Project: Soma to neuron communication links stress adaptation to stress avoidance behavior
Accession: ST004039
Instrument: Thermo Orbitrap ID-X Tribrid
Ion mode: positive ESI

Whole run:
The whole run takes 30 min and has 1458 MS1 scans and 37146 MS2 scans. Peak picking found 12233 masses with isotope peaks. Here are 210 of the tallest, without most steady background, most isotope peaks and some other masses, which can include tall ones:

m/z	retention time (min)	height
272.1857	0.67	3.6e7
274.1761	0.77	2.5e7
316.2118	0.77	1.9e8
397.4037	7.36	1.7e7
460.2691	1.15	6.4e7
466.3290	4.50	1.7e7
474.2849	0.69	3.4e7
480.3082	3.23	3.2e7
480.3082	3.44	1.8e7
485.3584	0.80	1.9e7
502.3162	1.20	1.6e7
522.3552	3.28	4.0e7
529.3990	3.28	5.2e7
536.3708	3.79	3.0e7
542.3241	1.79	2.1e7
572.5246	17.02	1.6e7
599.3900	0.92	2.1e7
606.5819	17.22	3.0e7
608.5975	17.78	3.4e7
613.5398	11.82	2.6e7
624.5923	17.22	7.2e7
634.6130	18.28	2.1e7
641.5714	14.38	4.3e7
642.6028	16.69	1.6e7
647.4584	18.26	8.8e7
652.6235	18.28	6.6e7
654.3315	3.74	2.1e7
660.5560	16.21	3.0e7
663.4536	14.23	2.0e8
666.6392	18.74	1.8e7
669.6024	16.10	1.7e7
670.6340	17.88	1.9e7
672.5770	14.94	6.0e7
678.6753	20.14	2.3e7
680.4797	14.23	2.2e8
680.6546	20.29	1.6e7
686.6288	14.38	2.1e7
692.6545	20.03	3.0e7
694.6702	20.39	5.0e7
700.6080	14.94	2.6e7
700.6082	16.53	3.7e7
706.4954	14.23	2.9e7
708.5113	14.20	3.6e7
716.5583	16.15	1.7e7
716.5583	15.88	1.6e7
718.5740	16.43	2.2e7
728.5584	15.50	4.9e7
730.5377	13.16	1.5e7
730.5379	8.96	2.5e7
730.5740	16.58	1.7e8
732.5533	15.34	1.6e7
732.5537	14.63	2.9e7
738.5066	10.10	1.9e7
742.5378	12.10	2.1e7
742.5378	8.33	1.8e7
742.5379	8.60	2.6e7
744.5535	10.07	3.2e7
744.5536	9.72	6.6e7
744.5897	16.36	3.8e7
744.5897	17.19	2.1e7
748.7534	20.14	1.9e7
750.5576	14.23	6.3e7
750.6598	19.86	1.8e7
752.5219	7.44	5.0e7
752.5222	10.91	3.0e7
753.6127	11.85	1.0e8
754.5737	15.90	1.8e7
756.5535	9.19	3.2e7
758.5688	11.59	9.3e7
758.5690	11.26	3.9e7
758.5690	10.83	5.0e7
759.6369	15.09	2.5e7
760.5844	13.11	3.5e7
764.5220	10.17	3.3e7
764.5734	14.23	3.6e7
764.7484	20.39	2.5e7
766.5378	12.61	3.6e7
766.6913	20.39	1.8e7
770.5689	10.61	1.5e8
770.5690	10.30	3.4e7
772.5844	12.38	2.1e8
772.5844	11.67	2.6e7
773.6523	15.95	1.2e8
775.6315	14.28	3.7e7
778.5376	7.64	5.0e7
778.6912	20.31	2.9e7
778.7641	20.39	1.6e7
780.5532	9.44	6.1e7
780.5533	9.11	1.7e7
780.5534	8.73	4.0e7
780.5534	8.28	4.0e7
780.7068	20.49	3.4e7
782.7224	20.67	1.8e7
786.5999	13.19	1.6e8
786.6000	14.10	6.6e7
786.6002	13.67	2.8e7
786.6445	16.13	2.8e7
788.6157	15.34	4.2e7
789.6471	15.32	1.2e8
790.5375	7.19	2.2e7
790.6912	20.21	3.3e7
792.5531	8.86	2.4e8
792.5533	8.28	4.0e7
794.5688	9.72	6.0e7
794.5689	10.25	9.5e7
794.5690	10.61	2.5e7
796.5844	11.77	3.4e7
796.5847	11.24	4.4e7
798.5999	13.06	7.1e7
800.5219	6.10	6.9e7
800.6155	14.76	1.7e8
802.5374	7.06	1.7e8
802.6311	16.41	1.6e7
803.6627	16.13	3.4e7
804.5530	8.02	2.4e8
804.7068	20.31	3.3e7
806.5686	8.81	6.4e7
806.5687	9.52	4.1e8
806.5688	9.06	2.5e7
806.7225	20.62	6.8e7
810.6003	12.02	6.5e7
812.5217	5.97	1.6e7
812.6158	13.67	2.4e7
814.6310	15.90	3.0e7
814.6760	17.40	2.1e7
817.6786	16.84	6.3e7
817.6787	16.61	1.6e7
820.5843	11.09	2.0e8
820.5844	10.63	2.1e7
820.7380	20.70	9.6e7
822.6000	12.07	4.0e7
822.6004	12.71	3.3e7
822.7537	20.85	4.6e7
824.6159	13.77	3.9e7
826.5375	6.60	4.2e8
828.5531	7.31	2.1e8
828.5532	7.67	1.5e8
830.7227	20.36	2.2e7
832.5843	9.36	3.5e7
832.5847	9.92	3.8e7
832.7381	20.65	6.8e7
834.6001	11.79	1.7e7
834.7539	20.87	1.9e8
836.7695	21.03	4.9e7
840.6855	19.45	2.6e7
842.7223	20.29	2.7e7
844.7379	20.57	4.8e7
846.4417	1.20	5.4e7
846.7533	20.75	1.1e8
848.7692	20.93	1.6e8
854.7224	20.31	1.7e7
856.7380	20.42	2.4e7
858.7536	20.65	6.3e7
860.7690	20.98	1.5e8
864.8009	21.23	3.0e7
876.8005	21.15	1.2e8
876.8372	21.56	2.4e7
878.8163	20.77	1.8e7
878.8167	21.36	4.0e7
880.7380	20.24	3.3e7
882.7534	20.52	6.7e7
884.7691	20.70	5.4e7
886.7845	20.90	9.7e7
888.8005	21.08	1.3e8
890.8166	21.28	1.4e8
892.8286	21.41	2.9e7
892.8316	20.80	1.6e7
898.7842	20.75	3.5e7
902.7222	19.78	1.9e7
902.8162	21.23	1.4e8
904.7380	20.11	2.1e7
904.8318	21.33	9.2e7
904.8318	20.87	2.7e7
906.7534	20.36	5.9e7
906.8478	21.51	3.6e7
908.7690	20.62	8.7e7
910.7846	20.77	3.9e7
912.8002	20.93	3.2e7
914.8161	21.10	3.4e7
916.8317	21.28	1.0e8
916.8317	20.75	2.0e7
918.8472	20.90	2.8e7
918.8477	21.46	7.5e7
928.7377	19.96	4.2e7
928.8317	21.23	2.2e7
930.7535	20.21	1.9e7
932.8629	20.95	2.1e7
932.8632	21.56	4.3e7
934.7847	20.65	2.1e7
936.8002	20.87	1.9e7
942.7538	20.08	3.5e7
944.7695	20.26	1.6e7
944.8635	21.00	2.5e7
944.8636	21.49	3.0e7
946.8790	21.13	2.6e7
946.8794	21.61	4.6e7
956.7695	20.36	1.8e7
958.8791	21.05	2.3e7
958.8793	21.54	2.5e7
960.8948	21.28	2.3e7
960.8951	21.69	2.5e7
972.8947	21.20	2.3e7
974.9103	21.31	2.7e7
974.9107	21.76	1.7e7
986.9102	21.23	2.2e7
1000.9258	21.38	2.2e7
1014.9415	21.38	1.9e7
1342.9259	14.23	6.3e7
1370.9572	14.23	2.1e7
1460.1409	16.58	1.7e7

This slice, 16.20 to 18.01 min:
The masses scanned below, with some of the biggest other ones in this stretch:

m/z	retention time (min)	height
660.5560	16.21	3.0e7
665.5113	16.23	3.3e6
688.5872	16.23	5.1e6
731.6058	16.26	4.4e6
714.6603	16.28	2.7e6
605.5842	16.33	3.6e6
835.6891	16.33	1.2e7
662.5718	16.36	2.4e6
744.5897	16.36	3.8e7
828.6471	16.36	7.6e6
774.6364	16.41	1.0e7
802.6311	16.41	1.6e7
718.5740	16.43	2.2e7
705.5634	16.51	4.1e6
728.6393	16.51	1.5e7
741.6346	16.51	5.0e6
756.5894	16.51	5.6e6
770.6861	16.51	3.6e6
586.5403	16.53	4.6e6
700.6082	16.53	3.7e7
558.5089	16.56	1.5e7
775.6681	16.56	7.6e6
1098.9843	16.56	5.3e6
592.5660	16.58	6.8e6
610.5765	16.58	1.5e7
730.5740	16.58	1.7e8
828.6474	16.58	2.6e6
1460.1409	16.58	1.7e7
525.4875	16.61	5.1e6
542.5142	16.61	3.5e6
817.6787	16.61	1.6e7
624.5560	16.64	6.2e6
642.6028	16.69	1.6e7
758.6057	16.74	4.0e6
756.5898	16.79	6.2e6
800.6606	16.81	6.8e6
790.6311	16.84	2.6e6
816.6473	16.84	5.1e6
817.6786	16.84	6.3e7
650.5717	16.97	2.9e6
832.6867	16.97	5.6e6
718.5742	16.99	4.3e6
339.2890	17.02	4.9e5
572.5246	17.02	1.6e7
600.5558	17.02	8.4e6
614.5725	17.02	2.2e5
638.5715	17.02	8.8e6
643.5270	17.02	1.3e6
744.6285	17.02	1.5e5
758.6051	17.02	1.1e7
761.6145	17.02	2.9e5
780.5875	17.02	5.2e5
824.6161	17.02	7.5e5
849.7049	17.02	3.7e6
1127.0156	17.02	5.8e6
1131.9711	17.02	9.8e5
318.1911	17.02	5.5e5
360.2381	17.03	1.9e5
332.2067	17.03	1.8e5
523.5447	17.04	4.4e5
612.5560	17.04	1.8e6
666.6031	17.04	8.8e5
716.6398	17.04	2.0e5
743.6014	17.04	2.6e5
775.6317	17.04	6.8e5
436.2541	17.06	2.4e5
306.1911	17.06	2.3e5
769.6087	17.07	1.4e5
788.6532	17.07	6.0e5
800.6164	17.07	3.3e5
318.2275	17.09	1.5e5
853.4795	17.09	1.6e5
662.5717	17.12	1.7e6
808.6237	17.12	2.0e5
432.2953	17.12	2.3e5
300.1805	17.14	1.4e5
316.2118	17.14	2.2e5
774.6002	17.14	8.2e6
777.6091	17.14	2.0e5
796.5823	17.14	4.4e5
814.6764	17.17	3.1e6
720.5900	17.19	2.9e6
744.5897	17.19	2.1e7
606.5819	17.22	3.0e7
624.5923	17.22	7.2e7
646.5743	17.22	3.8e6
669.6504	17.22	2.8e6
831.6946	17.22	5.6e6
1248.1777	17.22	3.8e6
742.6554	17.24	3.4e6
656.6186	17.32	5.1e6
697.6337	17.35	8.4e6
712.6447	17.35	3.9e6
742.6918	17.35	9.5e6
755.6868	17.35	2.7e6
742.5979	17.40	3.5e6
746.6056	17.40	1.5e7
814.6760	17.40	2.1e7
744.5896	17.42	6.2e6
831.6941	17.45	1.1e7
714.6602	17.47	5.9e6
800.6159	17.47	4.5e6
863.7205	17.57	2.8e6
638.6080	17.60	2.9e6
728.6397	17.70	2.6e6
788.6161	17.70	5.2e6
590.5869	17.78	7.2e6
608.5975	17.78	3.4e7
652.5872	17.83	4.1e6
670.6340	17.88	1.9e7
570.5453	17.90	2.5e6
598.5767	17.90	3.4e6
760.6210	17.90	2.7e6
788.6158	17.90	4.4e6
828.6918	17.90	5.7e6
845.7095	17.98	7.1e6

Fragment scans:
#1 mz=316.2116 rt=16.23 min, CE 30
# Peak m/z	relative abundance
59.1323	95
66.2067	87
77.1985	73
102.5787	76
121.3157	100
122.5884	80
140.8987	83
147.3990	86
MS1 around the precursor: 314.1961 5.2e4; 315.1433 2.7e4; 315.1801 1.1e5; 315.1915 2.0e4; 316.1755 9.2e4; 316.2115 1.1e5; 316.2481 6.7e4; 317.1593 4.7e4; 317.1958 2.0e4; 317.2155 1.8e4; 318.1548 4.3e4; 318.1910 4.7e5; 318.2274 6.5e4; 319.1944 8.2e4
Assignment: Best ion formula, uncertain: C16H30NO5+. This scan alone may not settle the call. Some main peaks are unassigned, so the spectrum may be mixed. The spectrum may be mixed.

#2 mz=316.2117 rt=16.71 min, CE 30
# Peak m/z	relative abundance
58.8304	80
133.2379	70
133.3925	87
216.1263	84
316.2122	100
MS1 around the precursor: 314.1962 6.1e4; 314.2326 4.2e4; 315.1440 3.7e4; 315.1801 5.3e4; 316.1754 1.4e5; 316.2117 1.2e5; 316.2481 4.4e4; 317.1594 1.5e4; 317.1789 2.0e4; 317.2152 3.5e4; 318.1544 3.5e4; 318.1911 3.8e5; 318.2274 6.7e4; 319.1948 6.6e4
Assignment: Best ion formula, uncertain: C16H30NO5+. This scan alone may not settle the call. Some main peaks are unassigned, so the spectrum may be mixed. The spectrum may be mixed.

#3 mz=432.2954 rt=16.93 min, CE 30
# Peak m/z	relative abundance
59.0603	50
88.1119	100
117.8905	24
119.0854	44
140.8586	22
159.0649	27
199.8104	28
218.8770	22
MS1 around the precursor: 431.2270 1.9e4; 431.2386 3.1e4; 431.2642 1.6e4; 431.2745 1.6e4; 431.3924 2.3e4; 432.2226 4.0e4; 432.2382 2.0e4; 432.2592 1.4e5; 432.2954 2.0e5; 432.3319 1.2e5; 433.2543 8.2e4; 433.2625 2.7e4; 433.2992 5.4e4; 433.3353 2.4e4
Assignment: Best ion formula, uncertain: C22H42NO7+. This scan alone may not settle the call. Estimated probability 0.88. The spectrum may be mixed.
Peaks: 88.1119: C5H14N+; 119.0854: C9H11+; 159.0649: C7H11O4+

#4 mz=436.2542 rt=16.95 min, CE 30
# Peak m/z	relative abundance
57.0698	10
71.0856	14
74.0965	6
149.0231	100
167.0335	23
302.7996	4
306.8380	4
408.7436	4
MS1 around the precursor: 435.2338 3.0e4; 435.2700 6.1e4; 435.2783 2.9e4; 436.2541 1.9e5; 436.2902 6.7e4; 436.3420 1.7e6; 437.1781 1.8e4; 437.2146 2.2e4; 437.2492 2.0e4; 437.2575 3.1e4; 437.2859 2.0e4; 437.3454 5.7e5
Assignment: Small ions: 74.0965 C4H12N+, 71.0856 C5H11+, 57.0698 C4H9+. The spectrum may be mixed.

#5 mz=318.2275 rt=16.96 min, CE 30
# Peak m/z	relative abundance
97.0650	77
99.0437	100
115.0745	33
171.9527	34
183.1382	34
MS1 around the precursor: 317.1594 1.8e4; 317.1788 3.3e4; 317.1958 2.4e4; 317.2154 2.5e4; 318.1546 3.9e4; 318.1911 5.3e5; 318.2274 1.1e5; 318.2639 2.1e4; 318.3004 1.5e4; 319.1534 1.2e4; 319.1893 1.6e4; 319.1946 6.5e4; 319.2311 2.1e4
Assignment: Best ion formula, uncertain: C16H32NO5+. Estimated probability 0.86. The spectrum may be mixed.
Peaks: 97.0650: C6H9O+; 99.0437: C5H7O2+; 115.0745: C6H11O2+; 183.1382: C11H19O2+

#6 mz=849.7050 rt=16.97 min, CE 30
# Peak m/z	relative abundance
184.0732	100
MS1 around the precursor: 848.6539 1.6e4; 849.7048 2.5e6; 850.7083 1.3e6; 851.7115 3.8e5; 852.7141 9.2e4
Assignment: Ion formula C47H98N2O8P+; adduct and structure open. Estimated probability 0.98.
Peaks: 184.0732: C5H15NO4P+

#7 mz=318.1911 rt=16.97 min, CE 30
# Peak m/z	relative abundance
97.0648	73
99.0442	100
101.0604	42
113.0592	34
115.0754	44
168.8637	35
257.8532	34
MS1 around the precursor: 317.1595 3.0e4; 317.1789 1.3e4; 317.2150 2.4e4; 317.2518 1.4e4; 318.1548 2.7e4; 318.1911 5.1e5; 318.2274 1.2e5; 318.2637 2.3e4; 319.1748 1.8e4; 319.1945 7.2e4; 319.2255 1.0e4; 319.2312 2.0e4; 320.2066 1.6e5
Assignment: Best ion formula, uncertain: C15H28NO6+. Estimated probability 0.87.
Peaks: 97.0648: C6H9O+; 99.0442: C5H7O2+; 101.0604: C5H9O2+; 113.0592: C6H9O2+; 115.0754: C6H11O2+

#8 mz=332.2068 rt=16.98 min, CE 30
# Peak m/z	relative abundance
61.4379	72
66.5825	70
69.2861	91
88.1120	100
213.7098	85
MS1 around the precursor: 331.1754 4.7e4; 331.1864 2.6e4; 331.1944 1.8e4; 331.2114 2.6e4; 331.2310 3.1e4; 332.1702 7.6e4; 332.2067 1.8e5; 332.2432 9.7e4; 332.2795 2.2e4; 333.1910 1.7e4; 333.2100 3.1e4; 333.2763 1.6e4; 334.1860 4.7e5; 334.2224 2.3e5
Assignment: Best ion formula, uncertain: C16H30NO6+. This scan alone may not settle the call. Some main peaks are unassigned, so the spectrum may be mixed. The spectrum may be mixed.

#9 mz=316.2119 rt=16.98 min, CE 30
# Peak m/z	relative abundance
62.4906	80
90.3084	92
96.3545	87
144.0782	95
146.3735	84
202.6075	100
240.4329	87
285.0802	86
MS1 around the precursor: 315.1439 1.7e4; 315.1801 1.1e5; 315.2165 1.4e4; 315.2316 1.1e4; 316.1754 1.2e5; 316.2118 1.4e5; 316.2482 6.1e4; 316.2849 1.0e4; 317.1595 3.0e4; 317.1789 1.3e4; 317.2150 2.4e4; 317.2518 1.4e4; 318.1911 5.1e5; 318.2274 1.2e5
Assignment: Best ion formula, uncertain: C16H30NO5+. This scan alone may not settle the call. Some main peaks are unassigned, so the spectrum may be mixed. The spectrum may be mixed.

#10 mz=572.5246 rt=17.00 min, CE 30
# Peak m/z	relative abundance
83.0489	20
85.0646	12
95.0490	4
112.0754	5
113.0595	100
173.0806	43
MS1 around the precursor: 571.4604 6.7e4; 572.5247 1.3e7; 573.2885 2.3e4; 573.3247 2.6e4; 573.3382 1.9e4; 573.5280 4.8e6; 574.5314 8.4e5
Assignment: Best ion formula, uncertain: C34H70NO5+. Estimated probability 0.62.
Peaks: 83.0489: C5H7O+; 85.0646: C5H9O+; 113.0595: C6H9O2+; 173.0806: C8H13O4+

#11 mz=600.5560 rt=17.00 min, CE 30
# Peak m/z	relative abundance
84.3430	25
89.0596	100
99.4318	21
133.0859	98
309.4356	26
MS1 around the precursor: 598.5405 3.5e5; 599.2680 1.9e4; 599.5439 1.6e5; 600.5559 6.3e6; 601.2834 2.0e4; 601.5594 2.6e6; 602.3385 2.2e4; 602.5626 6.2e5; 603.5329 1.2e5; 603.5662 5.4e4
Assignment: Best ion formula, uncertain: C36H74NO5+. Estimated probability 0.66.

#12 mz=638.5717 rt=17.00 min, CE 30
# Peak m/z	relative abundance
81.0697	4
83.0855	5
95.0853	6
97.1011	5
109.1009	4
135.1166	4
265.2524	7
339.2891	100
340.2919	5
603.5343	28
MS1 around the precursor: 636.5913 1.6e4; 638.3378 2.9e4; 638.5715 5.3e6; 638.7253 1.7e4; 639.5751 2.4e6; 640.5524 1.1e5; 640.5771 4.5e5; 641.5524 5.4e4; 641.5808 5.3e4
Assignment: Lipid: DG 18:1_18:1 (C39H72O5, [M+NH4]+).
Peaks: 83.0855: C6H11+; 95.0853: C7H11+; 97.1011: C7H13+; 265.2524: C18H33O+; 339.2891: C21H39O3+; 603.5343: C39H71O4+ loss of H2O + NH3

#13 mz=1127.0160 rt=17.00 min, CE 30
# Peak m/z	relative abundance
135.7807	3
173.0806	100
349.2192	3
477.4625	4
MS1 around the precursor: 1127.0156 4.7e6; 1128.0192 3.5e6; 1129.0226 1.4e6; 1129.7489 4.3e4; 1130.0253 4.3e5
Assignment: Best ion formula, uncertain: C68H136NO10+.
Peaks: 173.0806: C8H13O4+

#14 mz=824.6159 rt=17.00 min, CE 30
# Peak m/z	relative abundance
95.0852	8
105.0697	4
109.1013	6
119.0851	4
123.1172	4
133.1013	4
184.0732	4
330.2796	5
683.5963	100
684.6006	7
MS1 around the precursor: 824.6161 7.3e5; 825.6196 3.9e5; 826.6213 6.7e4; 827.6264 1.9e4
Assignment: PE 42:4, C47H86NO8P, [M+H]+; phosphatidylethanolamine by its class-specific fragments.
Peaks: 95.0852: C7H11+; 109.1013: C8H13+; 119.0851: C9H11+; 123.1172: C9H15+; 683.5963: C45H79O4+

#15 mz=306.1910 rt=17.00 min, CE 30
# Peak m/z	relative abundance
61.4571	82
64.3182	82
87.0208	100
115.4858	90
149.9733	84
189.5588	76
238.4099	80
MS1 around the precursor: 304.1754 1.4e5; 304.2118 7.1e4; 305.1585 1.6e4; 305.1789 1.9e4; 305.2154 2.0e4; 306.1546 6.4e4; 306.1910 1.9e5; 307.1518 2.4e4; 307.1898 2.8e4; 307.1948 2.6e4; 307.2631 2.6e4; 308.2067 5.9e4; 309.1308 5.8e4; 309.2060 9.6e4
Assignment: Best ion formula, uncertain: C14H28NO6+. This ion alone may not settle the call. Some main peaks are unassigned, so the spectrum may be mixed.

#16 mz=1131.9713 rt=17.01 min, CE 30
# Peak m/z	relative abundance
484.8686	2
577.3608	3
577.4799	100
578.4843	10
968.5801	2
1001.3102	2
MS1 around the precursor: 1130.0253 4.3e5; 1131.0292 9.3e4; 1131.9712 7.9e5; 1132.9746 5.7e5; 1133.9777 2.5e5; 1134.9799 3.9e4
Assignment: Ion formula C68H132NaO10+; adduct and structure open. This ion alone may not settle the call. Some main peaks are unassigned, so the spectrum may be mixed.

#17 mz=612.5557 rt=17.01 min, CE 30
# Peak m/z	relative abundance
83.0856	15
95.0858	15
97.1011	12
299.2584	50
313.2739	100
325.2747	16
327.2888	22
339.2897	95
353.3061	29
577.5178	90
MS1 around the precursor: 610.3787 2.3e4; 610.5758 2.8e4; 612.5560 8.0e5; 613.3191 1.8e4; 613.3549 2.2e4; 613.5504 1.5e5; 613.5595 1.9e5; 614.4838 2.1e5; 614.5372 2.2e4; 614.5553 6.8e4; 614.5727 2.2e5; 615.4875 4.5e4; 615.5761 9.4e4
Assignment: DG 34:1, C37H70O5, [M+NH4]+; diacylglycerol by its class-specific fragments.
Peaks: 83.0856: C6H11+; 95.0858: C7H11+; 97.1011: C7H13+; 299.2584: C18H35O3+; 313.2739: C19H37O3+; 325.2747: C23H35N+•; 327.2888: C20H39O3+; 577.5178: C37H69O4+ loss of H2O + NH3

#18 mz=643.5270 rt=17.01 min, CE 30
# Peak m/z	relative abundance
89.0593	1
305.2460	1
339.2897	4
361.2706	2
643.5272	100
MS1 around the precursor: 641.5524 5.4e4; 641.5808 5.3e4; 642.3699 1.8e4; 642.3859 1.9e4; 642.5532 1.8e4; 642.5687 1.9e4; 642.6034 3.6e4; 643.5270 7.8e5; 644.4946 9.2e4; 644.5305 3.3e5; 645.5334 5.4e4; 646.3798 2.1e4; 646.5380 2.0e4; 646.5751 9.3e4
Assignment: Elutes with scan 12, and the two masses fit one molecule, C39H72O5, as [M+NH4]+ there and [M+Na]+ here. That would make the ion C39H72NaO5+.
Peaks: 305.2460: C20H33O2+; 361.2706: C21H38NaO3+; 643.5272: precursor

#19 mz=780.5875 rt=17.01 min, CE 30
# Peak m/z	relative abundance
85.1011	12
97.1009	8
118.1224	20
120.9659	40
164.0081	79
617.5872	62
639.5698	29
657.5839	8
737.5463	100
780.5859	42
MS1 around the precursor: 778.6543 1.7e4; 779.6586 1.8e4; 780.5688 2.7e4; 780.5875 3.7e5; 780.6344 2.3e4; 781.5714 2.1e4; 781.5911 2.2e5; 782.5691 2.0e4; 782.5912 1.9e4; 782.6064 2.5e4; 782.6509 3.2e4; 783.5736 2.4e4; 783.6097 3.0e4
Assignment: Ion formula C43H84NNaO7P+; adduct and structure open. This ion alone may not settle the call. Estimated probability 0.96.
Peaks: 85.1011: C6H13+; 97.1009: C7H13+; 118.1224: C6H16NO+; 164.0081: C2H8NNaO4P+; 617.5872: C41H77O3+; 780.5859: precursor

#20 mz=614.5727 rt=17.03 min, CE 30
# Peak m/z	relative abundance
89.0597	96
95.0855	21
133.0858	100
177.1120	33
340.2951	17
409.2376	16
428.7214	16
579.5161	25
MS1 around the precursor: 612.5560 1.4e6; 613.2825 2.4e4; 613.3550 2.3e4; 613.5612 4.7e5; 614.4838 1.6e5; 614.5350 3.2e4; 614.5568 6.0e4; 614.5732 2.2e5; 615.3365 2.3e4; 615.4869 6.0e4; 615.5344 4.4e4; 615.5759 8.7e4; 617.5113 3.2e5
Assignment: Small ions: 133.0858 C6H13O3+, 95.0855 C7H11+, 89.0597 C4H9O2+. Possible markers: 133.0858 (polyethylene glycol unit), 89.0597 (polyethylene glycol unit). The spectrum may be mixed.

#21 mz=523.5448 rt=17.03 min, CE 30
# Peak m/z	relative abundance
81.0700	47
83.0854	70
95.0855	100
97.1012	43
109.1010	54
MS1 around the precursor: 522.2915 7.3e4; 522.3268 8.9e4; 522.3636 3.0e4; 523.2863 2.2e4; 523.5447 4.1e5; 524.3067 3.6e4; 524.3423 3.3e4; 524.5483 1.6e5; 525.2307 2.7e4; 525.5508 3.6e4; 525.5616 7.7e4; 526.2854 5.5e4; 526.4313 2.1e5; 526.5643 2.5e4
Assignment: Ion formula C35H71O2+; adduct and structure open. Estimated probability 0.91.
Peaks: 81.0700: C6H9+; 83.0854: C6H11+; 95.0855: C7H11+; 97.1012: C7H13+; 109.1010: C8H13+

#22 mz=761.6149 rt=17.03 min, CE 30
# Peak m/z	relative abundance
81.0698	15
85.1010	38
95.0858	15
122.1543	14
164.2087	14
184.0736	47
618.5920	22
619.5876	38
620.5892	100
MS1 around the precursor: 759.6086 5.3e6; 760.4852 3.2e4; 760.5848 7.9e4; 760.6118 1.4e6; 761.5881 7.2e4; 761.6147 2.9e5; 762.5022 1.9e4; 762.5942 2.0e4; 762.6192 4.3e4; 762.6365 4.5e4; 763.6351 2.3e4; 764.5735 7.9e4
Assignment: Ion formula C42H86N2O7P+; adduct and structure open. This ion alone may not settle the call. Estimated probability 0.93.
Peaks: 81.0698: C6H9+; 85.1010: C6H13+; 95.0858: C7H11+; 184.0736: C5H15NO4P+; 618.5920: C37H81NO3P+; 619.5876: C36H80N2O3P+

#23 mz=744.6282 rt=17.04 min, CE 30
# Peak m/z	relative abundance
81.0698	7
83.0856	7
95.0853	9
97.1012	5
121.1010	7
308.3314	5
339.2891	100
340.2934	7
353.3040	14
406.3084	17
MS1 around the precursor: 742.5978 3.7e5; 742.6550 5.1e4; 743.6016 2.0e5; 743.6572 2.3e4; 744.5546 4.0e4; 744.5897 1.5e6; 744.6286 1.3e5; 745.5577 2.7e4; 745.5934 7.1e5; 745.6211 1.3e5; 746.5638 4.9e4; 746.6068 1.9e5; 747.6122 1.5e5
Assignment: Small ions: 121.1010 C9H13+, 97.1012 C7H13+, 95.0853 C7H11+, 83.0856 C6H11+, 81.0698 C6H9+. The spectrum may be mixed.

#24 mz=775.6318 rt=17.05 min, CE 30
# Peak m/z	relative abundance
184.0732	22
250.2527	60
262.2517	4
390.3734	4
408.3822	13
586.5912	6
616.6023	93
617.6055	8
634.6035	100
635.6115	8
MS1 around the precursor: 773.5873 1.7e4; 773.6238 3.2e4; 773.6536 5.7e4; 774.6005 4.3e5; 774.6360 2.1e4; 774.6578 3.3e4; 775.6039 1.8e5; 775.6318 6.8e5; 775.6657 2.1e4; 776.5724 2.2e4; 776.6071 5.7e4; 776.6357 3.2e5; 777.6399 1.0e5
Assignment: Likely formula C43H87N2O7P ([M+H]+, ion C43H88N2O7P+). Estimated probability 0.98.
Peaks: 184.0732: C5H15NO4P+; 250.2527: C17H32N+; 262.2517: C18H32N+; 408.3822: C26H50NO2+; 586.5912: C40H76NO+; 616.6023: C41H78NO2+

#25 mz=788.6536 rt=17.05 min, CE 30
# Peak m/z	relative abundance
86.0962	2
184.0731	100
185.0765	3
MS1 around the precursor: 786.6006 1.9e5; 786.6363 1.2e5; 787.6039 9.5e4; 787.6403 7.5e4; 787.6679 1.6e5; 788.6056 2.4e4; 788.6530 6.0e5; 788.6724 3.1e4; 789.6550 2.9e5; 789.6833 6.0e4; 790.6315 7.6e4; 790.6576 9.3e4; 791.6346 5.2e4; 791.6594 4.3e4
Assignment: Likely formula C45H90NO7P ([M+H]+, ion C45H91NO7P+). Estimated probability 0.99.
Peaks: 184.0731: C5H15NO4P+

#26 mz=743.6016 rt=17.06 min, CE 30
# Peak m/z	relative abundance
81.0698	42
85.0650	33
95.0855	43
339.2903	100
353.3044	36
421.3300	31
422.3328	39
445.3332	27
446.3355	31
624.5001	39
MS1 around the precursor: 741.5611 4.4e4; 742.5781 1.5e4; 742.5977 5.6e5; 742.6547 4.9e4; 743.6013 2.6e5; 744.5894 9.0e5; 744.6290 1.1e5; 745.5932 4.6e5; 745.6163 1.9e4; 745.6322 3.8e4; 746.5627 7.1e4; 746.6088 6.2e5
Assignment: Ion formula C46H80NO6+; adduct and structure open. Estimated probability 0.93. Likely class: Glycerolipids. The selected precursor is its M+1 isotope peak.

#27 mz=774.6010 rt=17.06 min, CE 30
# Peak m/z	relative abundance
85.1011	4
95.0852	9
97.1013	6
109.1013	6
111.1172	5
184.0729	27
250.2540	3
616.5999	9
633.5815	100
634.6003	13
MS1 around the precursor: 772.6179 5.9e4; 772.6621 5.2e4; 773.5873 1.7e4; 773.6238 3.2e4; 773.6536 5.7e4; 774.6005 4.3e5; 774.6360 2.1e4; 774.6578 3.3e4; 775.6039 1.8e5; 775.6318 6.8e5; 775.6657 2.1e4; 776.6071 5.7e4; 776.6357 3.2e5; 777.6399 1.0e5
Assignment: Ion formula C43H85NO8P+; adduct and structure open. Estimated probability 1.00.
Peaks: 85.1011: C6H13+; 95.0852: C7H11+; 97.1013: C7H13+; 109.1013: C8H13+; 111.1172: C8H15+; 184.0729: C5H15NO4P+; 616.5999: C41H78NO2+; 633.5815: C41H77O4+

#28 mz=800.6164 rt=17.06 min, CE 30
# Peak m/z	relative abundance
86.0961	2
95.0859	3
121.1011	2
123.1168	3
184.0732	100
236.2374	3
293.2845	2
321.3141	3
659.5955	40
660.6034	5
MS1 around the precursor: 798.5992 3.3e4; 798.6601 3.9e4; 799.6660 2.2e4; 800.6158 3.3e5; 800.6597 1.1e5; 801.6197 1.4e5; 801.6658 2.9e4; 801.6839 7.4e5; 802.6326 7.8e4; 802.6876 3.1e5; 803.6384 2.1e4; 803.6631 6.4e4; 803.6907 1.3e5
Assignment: Ion formula C45H87NO8P+; adduct and structure open. Estimated probability 0.98.
Peaks: 184.0732: C5H15NO4P+; 659.5955: C43H79O4+; 660.6034: C39H83NO4P+

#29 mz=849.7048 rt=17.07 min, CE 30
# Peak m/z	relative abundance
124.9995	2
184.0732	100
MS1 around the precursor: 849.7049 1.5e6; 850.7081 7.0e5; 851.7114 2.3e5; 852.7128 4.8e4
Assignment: Ion formula C47H98N2O8P+; adduct and structure open. Estimated probability 0.95.
Peaks: 184.0732: C5H15NO4P+

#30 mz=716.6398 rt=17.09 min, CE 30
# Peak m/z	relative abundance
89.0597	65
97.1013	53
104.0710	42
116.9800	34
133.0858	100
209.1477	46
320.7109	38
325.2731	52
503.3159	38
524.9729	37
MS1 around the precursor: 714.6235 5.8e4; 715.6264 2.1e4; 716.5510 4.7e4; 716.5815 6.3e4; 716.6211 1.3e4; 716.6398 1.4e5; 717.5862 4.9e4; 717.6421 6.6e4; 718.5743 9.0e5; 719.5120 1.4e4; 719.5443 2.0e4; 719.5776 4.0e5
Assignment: Best ion formula, uncertain: C42H86NO7+. This spectrum alone may not be enough to confirm it. Estimated probability 0.74.
Peaks: 97.1013: C7H13+; 325.2731: C20H37O3+

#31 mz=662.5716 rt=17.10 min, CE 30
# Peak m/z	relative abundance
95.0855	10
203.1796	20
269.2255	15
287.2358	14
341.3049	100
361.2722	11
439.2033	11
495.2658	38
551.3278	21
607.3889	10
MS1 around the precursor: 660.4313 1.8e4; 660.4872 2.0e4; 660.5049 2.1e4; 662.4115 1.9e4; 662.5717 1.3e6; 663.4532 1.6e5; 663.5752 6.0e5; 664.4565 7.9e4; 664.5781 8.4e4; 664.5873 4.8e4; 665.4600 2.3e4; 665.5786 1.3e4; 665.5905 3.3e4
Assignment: diacylglycerol; DG 18:0_20:4; C41H72O5; [M+NH4]+.
Peaks: 95.0855: C7H11+; 203.1796: C15H23+; 269.2255: C20H29+; 287.2358: C20H31O+; 341.3049: C21H41O3+; 361.2722: C23H37O3+

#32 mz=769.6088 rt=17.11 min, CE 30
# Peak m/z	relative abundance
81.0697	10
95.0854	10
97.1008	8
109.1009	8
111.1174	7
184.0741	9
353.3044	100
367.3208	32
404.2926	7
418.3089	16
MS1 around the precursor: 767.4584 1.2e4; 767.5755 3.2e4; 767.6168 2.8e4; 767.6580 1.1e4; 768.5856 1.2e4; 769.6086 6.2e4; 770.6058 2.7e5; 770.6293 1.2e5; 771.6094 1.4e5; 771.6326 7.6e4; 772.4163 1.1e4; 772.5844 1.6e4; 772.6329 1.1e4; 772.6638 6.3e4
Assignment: Small ions: 109.1009 C8H13+, 97.1008 C7H13+, 95.0854 C7H11+, 81.0697 C6H9+.

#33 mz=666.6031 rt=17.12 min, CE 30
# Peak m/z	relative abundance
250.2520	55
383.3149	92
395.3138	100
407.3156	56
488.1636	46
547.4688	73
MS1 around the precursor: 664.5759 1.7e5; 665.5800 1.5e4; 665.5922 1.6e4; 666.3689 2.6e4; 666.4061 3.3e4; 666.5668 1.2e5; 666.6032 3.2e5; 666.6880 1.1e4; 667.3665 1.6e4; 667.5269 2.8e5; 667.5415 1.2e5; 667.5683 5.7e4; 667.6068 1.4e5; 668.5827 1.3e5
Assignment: Best ion formula, uncertain: C41H80NO5+. Estimated probability 0.69.
Peaks: 250.2520: C17H32N+; 383.3149: C23H43O4+; 395.3138: C24H43O4+

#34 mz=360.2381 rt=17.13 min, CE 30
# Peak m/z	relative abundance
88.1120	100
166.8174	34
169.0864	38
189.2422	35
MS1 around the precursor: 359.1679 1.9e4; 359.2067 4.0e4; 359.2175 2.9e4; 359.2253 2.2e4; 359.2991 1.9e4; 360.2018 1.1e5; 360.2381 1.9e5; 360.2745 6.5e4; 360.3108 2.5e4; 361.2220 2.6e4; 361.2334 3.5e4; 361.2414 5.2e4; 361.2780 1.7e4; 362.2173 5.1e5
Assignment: Best ion formula, uncertain: C18H34NO6+. This ion alone may not settle the call. Estimated probability 0.86. The spectrum may be mixed.
Peaks: 88.1120: C5H14N+; 169.0864: C9H13O3+

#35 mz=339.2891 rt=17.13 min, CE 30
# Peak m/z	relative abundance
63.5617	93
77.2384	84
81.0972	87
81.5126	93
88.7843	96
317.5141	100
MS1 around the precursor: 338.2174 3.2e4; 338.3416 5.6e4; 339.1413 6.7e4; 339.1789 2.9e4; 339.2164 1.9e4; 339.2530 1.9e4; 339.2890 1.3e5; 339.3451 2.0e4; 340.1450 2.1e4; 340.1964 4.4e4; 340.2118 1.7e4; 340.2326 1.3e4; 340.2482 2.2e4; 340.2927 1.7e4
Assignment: Ion formula C21H39O3+; adduct and structure open. This scan alone may not settle the call. Some main peaks are unassigned, so the spectrum may be mixed. The spectrum may be mixed.

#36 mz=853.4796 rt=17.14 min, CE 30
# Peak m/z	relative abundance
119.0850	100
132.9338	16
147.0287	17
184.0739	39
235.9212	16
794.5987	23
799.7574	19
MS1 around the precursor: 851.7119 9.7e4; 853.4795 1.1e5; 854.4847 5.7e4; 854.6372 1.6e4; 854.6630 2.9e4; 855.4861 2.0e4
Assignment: Small ions: 147.0287 C5H7O5+, 119.0850 C9H11+.

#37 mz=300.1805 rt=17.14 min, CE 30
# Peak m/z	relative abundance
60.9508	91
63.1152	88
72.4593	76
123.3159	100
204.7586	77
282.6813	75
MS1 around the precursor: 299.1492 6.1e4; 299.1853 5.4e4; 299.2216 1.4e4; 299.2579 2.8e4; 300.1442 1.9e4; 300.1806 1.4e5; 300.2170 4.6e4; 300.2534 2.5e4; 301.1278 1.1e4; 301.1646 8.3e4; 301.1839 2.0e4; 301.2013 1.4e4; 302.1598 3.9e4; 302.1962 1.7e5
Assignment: Best ion formula, uncertain: C15H26NO5+. This ion alone may not settle the call. Some main peaks are unassigned, so the spectrum may be mixed.

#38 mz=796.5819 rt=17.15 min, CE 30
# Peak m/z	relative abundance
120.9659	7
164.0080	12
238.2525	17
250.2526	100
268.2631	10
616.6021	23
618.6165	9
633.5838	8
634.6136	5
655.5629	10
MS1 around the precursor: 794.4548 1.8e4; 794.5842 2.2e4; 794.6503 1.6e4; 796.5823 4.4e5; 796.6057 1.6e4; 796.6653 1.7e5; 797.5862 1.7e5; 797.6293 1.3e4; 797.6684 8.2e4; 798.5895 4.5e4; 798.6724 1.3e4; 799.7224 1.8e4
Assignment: Lipid PE 38:1 (C43H84NO8P, [M+Na]+); chains and positions are not fixed. This ion alone may not settle the call. Estimated probability 0.90.
Peaks: 164.0080: C2H8NNaO4P+; 238.2525: C16H32N+; 250.2526: C17H32N+; 268.2631: C17H34NO+; 616.6021: C41H78NO2+; 655.5629: C41H76NaO4+

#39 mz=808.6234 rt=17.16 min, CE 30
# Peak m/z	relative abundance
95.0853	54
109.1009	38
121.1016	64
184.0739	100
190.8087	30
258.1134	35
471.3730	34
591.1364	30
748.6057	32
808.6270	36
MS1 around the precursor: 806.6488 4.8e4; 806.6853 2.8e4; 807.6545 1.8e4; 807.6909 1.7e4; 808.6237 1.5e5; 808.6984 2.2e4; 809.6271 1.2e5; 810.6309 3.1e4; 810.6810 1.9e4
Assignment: The ion is best explained as C47H87NO7P+.
Peaks: 95.0853: C7H11+; 109.1009: C8H13+; 121.1016: C9H13+; 184.0739: C5H15NO4P+; 808.6270: precursor

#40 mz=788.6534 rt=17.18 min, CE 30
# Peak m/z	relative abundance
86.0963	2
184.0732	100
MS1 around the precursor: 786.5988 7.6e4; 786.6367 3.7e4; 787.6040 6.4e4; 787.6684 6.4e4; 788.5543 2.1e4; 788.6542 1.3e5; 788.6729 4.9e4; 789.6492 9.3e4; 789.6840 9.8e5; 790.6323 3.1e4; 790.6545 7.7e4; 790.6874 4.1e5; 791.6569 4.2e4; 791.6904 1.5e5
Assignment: Level 3: PC O-37:1 | C45H90NO7P | [M+H]+. Sum composition; the individual chains are not resolved.
Peaks: 184.0732: C5H15NO4P+

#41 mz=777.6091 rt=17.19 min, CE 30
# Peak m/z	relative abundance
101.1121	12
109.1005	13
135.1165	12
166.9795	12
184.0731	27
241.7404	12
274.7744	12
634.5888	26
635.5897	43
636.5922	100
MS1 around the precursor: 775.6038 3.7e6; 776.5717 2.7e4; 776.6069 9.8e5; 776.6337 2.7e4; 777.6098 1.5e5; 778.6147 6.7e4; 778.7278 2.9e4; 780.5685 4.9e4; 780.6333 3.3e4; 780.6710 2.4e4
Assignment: Small ions: 135.1165 C10H15+, 109.1005 C8H13+.

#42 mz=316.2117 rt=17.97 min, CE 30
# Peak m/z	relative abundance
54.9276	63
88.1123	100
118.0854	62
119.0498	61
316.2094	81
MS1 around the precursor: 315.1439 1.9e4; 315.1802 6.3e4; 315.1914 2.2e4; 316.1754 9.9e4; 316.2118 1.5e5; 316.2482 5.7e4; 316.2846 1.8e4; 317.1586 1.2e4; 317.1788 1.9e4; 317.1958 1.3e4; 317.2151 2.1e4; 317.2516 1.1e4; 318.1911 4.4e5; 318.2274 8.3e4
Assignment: Best ion formula, uncertain: C16H30NO5+. Estimated probability 0.51. The spectrum may be mixed.
Peaks: 88.1123: C5H14N+; 118.0854: C5H12NO2+; 119.0498: C8H7O+; 316.2094: precursor

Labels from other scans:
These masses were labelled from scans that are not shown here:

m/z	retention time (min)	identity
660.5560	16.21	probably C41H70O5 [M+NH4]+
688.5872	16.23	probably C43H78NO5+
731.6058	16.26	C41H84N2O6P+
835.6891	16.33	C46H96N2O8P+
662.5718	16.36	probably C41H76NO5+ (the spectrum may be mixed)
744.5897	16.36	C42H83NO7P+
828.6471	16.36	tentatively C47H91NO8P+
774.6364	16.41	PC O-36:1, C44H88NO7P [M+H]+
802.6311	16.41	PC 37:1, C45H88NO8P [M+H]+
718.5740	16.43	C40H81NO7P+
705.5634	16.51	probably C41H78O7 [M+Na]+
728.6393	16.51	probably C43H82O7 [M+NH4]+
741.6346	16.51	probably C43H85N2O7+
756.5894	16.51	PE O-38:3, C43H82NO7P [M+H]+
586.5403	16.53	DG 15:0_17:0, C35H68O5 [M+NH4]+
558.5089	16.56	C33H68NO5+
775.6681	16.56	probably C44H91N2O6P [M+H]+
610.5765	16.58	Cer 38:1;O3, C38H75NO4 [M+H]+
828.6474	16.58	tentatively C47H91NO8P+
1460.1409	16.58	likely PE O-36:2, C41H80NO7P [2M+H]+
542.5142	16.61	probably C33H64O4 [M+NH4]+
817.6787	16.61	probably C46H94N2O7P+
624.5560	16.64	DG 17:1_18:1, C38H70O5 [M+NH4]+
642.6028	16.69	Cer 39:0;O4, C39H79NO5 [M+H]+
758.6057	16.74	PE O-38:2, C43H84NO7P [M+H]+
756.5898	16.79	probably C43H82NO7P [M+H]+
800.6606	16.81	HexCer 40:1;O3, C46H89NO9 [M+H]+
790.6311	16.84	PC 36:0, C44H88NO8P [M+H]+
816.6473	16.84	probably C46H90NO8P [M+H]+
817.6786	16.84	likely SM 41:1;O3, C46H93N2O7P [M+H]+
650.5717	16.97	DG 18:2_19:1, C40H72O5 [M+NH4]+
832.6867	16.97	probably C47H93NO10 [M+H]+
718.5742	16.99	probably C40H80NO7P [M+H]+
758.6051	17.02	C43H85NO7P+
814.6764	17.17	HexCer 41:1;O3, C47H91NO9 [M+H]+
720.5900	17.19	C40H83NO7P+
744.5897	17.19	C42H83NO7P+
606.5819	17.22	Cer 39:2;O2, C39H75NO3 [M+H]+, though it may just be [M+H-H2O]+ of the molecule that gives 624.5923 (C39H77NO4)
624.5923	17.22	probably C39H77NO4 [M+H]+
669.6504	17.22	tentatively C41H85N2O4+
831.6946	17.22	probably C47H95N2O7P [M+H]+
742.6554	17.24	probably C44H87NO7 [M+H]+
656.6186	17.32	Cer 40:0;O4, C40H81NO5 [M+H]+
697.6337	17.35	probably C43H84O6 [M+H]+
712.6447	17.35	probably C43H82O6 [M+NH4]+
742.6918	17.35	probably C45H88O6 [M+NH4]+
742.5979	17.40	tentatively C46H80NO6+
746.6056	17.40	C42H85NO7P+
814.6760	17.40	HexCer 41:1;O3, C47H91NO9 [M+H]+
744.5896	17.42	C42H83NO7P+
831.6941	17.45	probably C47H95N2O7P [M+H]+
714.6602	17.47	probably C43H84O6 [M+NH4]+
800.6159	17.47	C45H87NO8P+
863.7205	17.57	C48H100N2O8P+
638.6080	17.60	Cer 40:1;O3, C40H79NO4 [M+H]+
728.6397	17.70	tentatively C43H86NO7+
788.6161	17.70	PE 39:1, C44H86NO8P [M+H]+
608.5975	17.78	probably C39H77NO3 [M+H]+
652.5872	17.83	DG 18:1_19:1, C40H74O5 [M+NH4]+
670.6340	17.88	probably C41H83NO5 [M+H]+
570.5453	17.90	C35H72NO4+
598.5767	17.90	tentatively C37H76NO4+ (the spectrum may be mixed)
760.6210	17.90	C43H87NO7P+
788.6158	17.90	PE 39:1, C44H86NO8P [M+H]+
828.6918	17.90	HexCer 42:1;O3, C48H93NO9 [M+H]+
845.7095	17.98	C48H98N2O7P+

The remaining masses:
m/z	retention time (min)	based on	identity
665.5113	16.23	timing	probably [M+Na]+ of the molecule that gives 660.5560 (C41H70O5)
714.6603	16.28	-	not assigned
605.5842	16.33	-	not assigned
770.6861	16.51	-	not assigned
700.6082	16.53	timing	probably [M+NH4]+ of the molecule that gives 705.5634 (C41H78O7)
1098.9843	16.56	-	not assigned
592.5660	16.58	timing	probably [M+H-H2O]+ of the molecule that gives 610.5765 (Cer 38:1;O3)
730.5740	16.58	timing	probably [M+H]+ of the molecule that gives 1460.1409 (likely PE O-36:2)
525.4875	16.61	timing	probably [M+H]+ of the molecule that gives 542.5142 (C33H64O4)
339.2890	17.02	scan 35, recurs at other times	probably C21H39O3+ (the spectrum may be mixed) (perhaps background, or a peak's tail)
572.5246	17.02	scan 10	tentatively C34H70NO5+
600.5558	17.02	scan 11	tentatively C36H74NO5+
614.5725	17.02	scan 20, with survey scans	probably an isotope peak of 612.5560
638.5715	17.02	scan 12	DG 18:1_18:1, C39H72O5 [M+NH4]+
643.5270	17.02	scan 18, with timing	probably [M+Na]+ of the molecule that gives 638.5715 (DG 18:1_18:1)
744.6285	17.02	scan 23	not assigned
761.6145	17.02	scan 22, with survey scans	probably an isotope peak of 758.6051, and not the ion that its scan alone suggests
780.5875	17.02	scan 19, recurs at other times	probably C43H84NNaO7P+ (perhaps background, or a peak's tail)
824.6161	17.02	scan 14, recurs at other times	PE 42:4, C47H86NO8P [M+H]+ (perhaps background, or a peak's tail)
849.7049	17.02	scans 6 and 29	C47H98N2O8P+
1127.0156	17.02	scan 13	tentatively C68H136NO10+
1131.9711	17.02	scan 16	probably C68H132NaO10+ (the spectrum may be mixed)
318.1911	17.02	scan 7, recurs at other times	tentatively C15H28NO6+ (perhaps background, or a peak's tail)
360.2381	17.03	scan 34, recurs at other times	tentatively C18H34NO6+ (the spectrum may be mixed) (perhaps background, or a peak's tail)
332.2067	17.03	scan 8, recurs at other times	tentatively C16H30NO6+ (the spectrum may be mixed) (perhaps background, or a peak's tail)
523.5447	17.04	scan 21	C35H71O2+
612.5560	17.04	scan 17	DG 34:1, C37H70O5 [M+NH4]+
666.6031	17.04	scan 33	tentatively C41H80NO5+
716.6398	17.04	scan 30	tentatively C42H86NO7+
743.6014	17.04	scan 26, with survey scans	probably an isotope peak of 742.5979
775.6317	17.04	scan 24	probably C43H87N2O7P [M+H]+
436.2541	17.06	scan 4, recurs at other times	not assigned (perhaps background, or a peak's tail)
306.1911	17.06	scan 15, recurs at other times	tentatively C14H28NO6+ (the spectrum may be mixed) (perhaps background, or a peak's tail)
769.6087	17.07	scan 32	not assigned
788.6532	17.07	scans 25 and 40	PC O-37:1, C45H90NO7P [M+H]+
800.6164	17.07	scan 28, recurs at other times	C45H87NO8P+ (perhaps background, or a peak's tail)
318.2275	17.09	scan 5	tentatively C16H32NO5+ (the spectrum may be mixed)
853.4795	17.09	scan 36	not assigned
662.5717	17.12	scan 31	DG 18:0_20:4, C41H72O5 [M+NH4]+
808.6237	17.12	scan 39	C47H87NO7P+
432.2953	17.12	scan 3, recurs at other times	tentatively C22H42NO7+ (the spectrum may be mixed) (perhaps background, or a peak's tail)
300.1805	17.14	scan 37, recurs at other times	tentatively C15H26NO5+ (the spectrum may be mixed) (perhaps background, or a peak's tail)
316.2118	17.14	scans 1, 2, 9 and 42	tentatively C16H30NO5+ (the spectrum may be mixed)
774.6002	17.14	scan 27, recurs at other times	C43H85NO8P+ (perhaps background, or a peak's tail)
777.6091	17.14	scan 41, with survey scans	probably an isotope peak of 774.6002
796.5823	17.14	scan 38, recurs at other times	likely PE 38:1, C43H84NO8P [M+Na]+ (perhaps background, or a peak's tail)
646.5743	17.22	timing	probably [M+Na]+ of the molecule that gives 624.5923 (C39H77NO4)
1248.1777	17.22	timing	probably [2M+H]+ of the molecule that gives 624.5923 (C39H77NO4)
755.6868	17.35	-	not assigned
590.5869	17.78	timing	probably [M+H-H2O]+ of the molecule that gives 608.5975 (C39H77NO3)

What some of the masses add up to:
- At 16.21 min, 2 masses probably come from one molecule, C41H70O5: 660.5560 [M+NH4]+ and 665.5113 [M+Na]+.
- At 16.51 min, 2 masses probably come from one molecule, C41H78O7: 705.5634 [M+Na]+ and 700.6082 [M+NH4]+.
- At 16.58 min, 2 masses probably come from one molecule, Cer 38:1;O3 (C38H75NO4): 610.5765 [M+H]+ and 592.5660 [M+H-H2O]+.
- At 16.58 min, 2 masses probably come from one molecule, likely PE O-36:2 (C41H80NO7P): 1460.1409 [2M+H]+ and 730.5740 [M+H]+.
- At 16.61 min, 2 masses probably come from one molecule, C33H64O4: 542.5142 [M+NH4]+ and 525.4875 [M+H]+.
- At 17.02 min, 2 masses probably come from one molecule, DG 18:1_18:1 (C39H72O5): 638.5715 [M+NH4]+ and 643.5270 [M+Na]+.
- At 17.22 min, 3 masses probably come from one molecule, C39H77NO4: 624.5923 [M+H]+, 646.5743 [M+Na]+ and 1248.1777 [2M+H]+.
- At 17.78 min, 2 masses probably come from one molecule, C39H77NO3: 608.5975 [M+H]+ and 590.5869 [M+H-H2O]+.